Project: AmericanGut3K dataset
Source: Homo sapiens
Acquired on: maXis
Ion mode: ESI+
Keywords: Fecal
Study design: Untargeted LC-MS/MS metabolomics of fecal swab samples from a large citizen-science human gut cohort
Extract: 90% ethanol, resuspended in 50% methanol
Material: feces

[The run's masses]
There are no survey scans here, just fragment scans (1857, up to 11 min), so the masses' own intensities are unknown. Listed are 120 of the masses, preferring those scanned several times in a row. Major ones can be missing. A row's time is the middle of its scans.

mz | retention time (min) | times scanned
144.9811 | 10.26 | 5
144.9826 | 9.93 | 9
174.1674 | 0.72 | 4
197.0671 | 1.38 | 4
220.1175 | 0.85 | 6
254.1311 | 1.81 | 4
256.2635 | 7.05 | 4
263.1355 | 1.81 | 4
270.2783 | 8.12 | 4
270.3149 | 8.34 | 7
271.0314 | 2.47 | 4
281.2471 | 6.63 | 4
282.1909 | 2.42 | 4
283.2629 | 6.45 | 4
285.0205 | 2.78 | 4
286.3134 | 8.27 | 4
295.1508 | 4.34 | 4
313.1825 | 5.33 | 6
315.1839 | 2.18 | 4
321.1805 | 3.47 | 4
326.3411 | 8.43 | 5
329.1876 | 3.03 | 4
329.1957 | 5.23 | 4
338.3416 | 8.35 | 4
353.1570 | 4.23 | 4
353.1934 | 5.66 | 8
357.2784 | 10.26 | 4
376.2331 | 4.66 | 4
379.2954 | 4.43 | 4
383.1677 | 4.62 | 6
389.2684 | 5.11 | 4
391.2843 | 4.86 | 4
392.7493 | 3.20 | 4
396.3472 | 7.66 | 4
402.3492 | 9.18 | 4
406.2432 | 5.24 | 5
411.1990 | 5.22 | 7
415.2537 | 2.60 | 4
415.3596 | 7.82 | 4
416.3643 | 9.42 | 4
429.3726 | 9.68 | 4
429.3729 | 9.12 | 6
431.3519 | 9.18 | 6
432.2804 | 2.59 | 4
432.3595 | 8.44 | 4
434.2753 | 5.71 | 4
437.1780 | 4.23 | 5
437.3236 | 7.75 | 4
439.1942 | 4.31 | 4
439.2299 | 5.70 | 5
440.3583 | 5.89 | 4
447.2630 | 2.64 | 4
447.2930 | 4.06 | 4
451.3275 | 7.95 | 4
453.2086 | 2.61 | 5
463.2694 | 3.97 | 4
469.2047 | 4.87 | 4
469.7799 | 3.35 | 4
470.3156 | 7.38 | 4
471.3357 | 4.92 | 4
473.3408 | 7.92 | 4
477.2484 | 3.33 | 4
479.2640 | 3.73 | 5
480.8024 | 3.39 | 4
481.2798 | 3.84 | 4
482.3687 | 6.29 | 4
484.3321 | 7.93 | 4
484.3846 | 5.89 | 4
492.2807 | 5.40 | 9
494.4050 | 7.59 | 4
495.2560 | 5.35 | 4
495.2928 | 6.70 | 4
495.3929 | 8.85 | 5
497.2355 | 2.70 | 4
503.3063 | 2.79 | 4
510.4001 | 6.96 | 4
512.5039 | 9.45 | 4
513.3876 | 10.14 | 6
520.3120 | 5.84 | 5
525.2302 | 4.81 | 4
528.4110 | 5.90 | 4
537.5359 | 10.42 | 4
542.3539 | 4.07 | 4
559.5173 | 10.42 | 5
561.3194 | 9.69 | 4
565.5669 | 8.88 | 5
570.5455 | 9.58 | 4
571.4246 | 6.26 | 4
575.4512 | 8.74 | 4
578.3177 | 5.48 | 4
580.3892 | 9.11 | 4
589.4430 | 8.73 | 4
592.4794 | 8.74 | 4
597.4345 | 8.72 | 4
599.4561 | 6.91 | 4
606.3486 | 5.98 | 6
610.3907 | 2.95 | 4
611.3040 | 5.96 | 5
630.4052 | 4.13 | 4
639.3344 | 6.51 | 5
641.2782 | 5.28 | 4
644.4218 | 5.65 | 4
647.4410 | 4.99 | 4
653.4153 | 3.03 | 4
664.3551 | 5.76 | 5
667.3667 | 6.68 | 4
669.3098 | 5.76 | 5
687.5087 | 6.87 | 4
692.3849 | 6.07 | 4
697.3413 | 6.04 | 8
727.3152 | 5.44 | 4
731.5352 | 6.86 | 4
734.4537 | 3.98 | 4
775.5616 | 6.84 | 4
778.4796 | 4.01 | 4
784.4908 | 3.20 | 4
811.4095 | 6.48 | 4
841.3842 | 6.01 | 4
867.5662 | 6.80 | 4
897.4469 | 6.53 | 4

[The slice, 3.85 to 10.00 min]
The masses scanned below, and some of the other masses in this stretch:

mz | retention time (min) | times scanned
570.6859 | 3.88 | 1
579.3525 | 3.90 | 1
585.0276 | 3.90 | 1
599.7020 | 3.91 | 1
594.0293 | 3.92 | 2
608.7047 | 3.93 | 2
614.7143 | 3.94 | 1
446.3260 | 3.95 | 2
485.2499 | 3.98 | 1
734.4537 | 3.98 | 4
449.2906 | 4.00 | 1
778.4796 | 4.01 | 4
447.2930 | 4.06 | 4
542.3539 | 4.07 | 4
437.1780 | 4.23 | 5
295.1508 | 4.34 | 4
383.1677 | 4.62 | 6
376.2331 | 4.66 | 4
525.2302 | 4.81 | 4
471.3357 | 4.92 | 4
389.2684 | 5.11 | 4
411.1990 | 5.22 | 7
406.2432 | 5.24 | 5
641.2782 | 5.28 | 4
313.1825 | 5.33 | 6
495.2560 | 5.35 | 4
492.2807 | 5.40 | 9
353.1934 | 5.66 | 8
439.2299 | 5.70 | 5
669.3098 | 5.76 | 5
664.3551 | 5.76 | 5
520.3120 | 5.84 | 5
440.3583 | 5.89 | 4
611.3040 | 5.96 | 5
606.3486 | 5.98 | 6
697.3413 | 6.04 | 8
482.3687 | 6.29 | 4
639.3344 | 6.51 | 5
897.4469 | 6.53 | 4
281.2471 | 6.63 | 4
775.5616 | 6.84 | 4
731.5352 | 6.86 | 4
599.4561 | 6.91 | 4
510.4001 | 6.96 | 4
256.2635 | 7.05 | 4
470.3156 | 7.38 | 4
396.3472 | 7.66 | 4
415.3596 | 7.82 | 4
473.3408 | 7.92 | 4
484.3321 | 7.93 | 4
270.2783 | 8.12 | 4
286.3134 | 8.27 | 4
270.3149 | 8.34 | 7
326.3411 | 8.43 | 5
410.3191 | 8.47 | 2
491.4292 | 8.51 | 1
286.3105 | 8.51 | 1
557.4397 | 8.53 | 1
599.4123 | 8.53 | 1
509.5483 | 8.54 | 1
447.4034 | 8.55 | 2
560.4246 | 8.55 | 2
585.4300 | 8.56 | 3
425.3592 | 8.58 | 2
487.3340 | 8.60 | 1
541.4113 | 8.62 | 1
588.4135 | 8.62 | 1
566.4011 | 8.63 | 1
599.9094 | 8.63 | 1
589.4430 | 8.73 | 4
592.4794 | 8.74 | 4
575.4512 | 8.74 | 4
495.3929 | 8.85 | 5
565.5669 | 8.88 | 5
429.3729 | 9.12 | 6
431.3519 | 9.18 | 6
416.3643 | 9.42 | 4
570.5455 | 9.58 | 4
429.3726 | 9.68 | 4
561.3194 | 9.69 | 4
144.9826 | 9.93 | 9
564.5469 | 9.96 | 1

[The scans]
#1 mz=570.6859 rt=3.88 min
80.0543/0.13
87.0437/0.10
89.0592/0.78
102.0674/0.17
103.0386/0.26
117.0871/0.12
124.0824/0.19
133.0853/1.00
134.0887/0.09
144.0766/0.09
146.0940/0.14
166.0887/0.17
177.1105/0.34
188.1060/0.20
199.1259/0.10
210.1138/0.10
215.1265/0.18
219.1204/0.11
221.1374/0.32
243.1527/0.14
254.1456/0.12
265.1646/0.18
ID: Small ions: 103.0386 C4H7O3+, 89.0592 C4H9O2+, 87.0437 C4H7O2+. Possible markers: 89.0592 (polyethylene glycol unit).

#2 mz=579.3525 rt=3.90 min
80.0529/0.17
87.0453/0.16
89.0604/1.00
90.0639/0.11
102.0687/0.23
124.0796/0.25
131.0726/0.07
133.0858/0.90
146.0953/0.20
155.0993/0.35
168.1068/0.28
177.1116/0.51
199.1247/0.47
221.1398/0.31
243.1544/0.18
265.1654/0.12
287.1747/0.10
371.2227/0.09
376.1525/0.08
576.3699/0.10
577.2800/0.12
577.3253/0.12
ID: Tentative composition C32H51O9+. This scan alone may not settle the call.

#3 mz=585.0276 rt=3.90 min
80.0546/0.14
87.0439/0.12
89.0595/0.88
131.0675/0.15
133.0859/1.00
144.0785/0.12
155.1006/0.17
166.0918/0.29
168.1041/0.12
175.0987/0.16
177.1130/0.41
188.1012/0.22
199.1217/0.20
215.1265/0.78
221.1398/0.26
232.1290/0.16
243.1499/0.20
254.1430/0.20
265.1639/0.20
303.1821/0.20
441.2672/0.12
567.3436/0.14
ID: Small ions: 89.0595 C4H9O2+, 87.0439 C4H7O2+. Possible markers: 89.0595 (polyethylene glycol unit).

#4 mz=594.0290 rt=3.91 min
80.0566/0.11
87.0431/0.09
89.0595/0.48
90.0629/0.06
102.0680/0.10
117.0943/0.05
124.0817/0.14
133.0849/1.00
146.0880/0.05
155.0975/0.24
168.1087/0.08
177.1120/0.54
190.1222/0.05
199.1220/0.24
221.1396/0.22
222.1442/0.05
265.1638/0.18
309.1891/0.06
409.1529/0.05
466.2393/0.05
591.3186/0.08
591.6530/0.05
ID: Small ions: 89.0595 C4H9O2+, 87.0431 C4H7O2+. Possible markers: 89.0595 (polyethylene glycol unit).

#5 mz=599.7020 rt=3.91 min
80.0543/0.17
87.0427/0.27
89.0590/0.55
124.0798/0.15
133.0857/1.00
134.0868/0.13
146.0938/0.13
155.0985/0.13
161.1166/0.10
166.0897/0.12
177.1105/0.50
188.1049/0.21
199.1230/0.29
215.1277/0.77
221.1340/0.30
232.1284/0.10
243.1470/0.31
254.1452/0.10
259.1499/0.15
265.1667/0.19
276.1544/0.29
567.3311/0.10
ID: Small ions: 89.0590 C4H9O2+. Possible markers: 89.0590 (polyethylene glycol unit).

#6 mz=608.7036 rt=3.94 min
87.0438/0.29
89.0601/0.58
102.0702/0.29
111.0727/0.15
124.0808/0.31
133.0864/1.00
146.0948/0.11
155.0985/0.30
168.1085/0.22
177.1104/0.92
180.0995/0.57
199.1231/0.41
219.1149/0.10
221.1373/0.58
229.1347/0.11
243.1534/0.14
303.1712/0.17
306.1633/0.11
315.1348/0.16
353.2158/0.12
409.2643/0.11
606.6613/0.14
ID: Small ions: 89.0601 C4H9O2+, 87.0438 C4H7O2+. Possible markers: 89.0601 (polyethylene glycol unit).

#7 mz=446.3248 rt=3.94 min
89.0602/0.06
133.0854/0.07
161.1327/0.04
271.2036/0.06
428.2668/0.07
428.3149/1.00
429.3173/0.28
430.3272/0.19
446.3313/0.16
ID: Composition C27H44NO4+; not identified further. This scan alone may not settle the call. (p = 0.95).
Assigned peaks:
  428.3149: C27H42NO3+ (H2O lost)
  271.2036: C19H27O+
  161.1327: C12H17+

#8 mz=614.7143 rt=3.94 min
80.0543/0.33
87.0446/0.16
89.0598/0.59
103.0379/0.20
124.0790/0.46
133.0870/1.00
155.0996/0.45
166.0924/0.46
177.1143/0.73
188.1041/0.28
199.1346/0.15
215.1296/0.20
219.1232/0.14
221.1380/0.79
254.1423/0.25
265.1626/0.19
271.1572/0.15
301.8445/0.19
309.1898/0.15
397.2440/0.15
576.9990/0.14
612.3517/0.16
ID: Small ions: 103.0379 C4H7O3+, 89.0598 C4H9O2+, 87.0446 C4H7O2+. Possible markers: 89.0598 (polyethylene glycol unit).

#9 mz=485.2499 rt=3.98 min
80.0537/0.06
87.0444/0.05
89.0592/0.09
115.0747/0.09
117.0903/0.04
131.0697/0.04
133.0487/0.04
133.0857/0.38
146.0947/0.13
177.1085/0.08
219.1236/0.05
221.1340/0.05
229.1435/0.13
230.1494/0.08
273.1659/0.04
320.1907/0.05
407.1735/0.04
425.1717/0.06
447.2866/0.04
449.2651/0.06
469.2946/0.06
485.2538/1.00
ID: Small ions: 89.0592 C4H9O2+, 87.0444 C4H7O2+. Possible markers: 89.0592 (polyethylene glycol unit).

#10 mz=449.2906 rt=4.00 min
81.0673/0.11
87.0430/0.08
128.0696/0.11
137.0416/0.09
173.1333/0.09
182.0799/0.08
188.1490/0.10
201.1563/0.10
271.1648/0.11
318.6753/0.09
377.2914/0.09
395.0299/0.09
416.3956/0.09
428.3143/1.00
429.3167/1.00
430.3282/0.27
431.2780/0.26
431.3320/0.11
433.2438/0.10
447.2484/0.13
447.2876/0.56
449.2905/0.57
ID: Neutral losses: H2O to 431.2780. Small ions: 87.0430 C4H7O2+.

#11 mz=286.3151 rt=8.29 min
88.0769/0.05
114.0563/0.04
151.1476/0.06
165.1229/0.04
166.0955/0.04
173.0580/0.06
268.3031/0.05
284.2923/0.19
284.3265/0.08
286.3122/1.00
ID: Neutral losses: H2O to 268.3031.

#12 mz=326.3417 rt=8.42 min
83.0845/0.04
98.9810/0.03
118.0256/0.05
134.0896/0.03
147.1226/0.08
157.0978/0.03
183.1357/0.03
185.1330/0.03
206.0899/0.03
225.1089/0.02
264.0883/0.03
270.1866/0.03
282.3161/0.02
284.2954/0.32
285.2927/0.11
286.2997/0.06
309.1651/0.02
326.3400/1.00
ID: Tentative composition C21H44NO+. (p = 0.81).
Structure candidates for C21H43NO [M+H]+, most likely first:
  N-propan-2-yloctadecanamide, CCCCCCCCCCCCCCCCCC(=O)NC(C)C 0.12
  16-methyl-N-propan-2-ylheptadecanamide, CC(C)CCCCCCCCCCCCCCC(=O)NC(C)C 0.06
  none of these 0.82
Assigned peaks:
  326.3400: C21H44NO+ precursor
  284.2954: C18H38NO+ (C3H6 lost)
  282.3161: C19H40N+ (C2H4O lost)
  83.0845: C6H11+

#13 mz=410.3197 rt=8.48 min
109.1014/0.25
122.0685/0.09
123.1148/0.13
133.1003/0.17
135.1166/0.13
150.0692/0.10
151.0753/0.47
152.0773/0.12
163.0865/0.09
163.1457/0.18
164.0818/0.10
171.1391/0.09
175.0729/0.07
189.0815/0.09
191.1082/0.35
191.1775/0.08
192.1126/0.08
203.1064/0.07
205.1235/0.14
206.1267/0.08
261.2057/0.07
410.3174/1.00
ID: Small ions: 135.1166 C10H15+, 109.1014 C8H13+.

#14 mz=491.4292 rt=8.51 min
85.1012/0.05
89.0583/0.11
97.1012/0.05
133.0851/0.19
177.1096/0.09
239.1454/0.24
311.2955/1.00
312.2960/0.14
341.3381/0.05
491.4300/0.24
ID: Composition C28H59O6+; not identified further. This scan alone may not settle the call. Much of the strong signal is not assigned to this ion.

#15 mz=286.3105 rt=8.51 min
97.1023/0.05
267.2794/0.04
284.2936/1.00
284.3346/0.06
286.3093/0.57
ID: Tentative composition C18H40NO+. May be an in-source fragment.

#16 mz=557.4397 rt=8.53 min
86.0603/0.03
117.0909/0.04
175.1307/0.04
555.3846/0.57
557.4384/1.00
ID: Tentative composition C30H62NaO7+. Another ion of the same compound would help confirm this.

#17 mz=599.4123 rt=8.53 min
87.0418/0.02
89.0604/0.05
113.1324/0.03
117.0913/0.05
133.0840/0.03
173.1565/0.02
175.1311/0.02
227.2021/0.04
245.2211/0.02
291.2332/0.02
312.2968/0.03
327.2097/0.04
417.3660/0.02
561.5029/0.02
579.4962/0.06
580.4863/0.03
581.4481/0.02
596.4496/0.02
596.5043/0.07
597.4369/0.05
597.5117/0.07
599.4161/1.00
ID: Tentative composition C33H59O9+. This scan alone may not settle the call.

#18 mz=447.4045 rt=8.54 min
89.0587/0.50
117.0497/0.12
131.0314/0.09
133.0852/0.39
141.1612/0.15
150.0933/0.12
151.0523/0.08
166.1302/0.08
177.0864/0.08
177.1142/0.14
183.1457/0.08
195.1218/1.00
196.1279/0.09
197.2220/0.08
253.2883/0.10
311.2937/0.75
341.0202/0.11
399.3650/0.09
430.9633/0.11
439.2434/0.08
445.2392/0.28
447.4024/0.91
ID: Tentative composition C26H55O5+. (p = 0.58).
Structure candidates for C26H54O5 [M+H]+, most likely first:
  2-[2-[2-(2-octadecoxyethoxy)ethoxy]ethoxy]ethanol, CCCCCCCCCCCCCCCCCCOCCOCCOCCOCCO 0.32
  none of these 0.68
Assigned peaks:
  447.4024: C26H55O5+ precursor
  253.2883: C18H37+
  195.1218: C8H19O5+

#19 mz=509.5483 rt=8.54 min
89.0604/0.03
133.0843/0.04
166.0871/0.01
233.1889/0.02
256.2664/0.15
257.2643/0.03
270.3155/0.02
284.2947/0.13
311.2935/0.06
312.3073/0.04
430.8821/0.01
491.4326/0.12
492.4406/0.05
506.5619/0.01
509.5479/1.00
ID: Tentative composition C34H70NO+. The selected precursor is its M+1 isotope peak.

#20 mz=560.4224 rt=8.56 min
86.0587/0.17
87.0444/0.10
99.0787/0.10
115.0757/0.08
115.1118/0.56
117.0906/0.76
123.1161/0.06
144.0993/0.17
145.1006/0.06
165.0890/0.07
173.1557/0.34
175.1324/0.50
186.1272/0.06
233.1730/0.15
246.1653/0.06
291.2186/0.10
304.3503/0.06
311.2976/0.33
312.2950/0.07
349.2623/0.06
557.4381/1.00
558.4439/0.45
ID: Small ions: 123.1161 C9H15+, 115.1118 C7H15O+, 115.0757 C6H11O2+, 87.0444 C4H7O2+.

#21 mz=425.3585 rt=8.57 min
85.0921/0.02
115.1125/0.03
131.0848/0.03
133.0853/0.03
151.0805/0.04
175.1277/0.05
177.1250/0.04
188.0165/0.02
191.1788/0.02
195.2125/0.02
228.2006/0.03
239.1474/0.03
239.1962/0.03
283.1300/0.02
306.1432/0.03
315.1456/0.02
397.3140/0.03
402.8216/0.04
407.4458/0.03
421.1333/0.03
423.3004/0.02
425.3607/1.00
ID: Tentative composition C24H50NaO4+. Another ion of the same compound would help confirm this.

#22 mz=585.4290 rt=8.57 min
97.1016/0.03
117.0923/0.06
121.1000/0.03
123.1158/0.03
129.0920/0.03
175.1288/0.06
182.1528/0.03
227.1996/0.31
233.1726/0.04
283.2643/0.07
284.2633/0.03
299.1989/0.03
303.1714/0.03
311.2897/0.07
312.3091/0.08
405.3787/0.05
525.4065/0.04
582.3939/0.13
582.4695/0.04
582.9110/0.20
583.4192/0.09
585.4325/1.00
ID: Tentative composition C40H57O3+. This scan alone may not settle the call.

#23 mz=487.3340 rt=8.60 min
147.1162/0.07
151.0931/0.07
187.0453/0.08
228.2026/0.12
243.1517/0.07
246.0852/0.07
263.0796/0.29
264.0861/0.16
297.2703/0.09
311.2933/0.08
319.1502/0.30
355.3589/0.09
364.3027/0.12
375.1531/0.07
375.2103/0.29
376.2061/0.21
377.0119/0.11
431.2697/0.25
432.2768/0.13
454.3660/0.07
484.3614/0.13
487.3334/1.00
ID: Composition C30H48O3P+; not identified further. This scan alone may not settle the call.

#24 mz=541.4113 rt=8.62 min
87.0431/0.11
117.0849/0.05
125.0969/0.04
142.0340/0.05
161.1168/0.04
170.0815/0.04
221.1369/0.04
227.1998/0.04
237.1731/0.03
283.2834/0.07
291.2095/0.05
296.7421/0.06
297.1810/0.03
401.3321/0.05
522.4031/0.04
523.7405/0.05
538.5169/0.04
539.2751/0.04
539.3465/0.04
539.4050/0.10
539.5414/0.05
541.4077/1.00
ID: Small ions: 170.0815 C8H12NO3+, 87.0431 C4H7O2+.

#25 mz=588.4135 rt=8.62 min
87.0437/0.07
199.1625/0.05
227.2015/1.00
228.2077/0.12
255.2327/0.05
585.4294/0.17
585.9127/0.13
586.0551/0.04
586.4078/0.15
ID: Tentative composition C31H58NO9+. This scan alone may not settle the call. (p = 0.62).
Assigned peaks:
  255.2327: C16H31O2+
  227.2015: C14H27O2+
  87.0437: C4H7O2+

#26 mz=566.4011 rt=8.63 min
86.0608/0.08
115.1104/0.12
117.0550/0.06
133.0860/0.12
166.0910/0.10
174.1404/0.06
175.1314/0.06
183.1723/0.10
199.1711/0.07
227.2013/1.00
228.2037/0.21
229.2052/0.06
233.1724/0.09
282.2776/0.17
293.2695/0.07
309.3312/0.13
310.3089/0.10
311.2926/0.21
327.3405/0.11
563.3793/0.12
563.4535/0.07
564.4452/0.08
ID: Small ions: 117.0550 C5H9O3+, 86.0608 C4H8NO+.

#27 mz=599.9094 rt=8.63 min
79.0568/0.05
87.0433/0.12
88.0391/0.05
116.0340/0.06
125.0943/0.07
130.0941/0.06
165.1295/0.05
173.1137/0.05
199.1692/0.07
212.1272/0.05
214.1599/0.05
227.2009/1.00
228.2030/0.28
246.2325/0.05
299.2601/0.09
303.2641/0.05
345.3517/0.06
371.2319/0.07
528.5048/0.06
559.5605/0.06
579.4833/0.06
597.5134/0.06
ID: Small ions: 116.0340 C4H6NO3+, 87.0433 C4H7O2+.

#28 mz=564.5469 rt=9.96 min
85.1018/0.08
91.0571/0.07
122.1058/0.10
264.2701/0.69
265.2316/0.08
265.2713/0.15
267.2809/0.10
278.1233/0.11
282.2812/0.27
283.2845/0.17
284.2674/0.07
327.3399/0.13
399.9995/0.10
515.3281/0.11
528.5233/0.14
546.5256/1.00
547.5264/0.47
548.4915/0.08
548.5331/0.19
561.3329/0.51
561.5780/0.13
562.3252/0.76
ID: Neutral losses: 2 H2O to 528.5233. Small ions: 85.1018 C6H13+.

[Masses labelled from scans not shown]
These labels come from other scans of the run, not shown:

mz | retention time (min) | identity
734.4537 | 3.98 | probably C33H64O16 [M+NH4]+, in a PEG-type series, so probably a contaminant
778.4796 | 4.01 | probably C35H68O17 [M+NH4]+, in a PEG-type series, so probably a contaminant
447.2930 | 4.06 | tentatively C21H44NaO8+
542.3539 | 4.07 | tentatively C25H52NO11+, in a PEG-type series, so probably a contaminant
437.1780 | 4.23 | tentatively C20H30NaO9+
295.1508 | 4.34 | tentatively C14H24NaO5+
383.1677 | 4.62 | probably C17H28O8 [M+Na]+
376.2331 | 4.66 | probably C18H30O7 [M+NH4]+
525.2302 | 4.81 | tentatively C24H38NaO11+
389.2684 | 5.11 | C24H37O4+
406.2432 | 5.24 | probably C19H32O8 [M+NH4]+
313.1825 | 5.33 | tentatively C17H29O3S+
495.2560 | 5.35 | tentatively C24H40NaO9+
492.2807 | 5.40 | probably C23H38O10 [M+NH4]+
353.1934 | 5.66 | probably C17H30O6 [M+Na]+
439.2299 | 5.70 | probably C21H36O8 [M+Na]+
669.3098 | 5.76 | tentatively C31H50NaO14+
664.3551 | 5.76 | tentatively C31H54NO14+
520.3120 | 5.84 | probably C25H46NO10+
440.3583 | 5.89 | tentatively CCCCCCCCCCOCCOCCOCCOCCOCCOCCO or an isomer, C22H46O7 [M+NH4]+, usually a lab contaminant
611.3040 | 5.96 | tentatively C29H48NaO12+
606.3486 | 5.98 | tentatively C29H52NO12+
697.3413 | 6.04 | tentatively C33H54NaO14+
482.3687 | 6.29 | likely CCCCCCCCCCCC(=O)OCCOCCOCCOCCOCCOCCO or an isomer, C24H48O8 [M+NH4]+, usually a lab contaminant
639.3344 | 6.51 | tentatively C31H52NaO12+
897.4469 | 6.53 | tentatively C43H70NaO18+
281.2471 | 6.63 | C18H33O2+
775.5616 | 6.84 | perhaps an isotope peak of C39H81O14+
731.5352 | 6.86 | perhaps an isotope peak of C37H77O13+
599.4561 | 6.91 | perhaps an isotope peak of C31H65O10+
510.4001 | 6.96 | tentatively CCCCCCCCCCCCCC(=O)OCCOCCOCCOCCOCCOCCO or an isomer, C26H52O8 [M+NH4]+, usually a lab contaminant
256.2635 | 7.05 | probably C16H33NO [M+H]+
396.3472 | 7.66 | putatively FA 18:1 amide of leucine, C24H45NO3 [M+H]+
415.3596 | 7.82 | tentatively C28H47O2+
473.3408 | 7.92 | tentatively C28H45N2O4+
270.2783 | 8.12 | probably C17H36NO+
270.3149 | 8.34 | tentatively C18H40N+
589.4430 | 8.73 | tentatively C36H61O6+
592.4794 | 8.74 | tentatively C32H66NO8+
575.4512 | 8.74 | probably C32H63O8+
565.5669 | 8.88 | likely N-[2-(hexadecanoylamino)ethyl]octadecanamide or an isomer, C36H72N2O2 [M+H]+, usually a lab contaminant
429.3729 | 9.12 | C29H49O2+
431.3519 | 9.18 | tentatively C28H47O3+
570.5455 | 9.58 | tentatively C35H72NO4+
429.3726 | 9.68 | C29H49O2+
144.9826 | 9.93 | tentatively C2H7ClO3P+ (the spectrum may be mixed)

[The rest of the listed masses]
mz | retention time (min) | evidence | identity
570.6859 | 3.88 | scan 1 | not assigned
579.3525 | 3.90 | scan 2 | tentatively C32H51O9+, in a PEG-type series, so probably a contaminant
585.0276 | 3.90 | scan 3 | not assigned
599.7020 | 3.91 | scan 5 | not assigned
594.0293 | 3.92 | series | probably an ethoxylated polymer, one of a series 44.026 Da apart in neutral mass
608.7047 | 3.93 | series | probably an ethoxylated polymer, one of a series 44.026 Da apart in neutral mass
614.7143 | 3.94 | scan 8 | not assigned
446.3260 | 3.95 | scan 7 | probably C27H44NO4+
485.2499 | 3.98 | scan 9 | not assigned
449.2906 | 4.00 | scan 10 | not assigned
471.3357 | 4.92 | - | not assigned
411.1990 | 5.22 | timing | probably [M+Na]+ of the molecule that gives 406.2432 (C19H32O8)
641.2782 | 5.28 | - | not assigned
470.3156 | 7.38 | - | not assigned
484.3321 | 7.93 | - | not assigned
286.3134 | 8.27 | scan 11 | not assigned
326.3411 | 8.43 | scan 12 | tentatively C21H44NO+
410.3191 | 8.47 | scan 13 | not assigned
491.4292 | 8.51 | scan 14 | probably C28H59O6+ (the spectrum may be mixed)
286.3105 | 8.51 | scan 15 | tentatively C18H40NO+
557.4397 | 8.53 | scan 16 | tentatively C30H62NaO7+
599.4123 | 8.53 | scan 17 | tentatively C33H59O9+
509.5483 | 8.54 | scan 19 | perhaps an isotope peak of C34H70NO+
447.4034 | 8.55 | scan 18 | tentatively C26H55O5+
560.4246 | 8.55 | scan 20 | not assigned
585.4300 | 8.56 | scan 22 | tentatively C40H57O3+
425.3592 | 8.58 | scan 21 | tentatively C24H50NaO4+
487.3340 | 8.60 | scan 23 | probably C30H48O3P+
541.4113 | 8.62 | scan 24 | not assigned
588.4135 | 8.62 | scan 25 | tentatively C31H58NO9+
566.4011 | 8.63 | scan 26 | not assigned
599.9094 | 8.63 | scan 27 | not assigned
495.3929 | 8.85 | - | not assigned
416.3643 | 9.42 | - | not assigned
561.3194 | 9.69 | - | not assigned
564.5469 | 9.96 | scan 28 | not assigned

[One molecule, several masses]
- At 5.24 min, 2 masses probably come from one molecule, C19H32O8: 406.2432 [M+NH4]+ and 411.1990 [M+Na]+.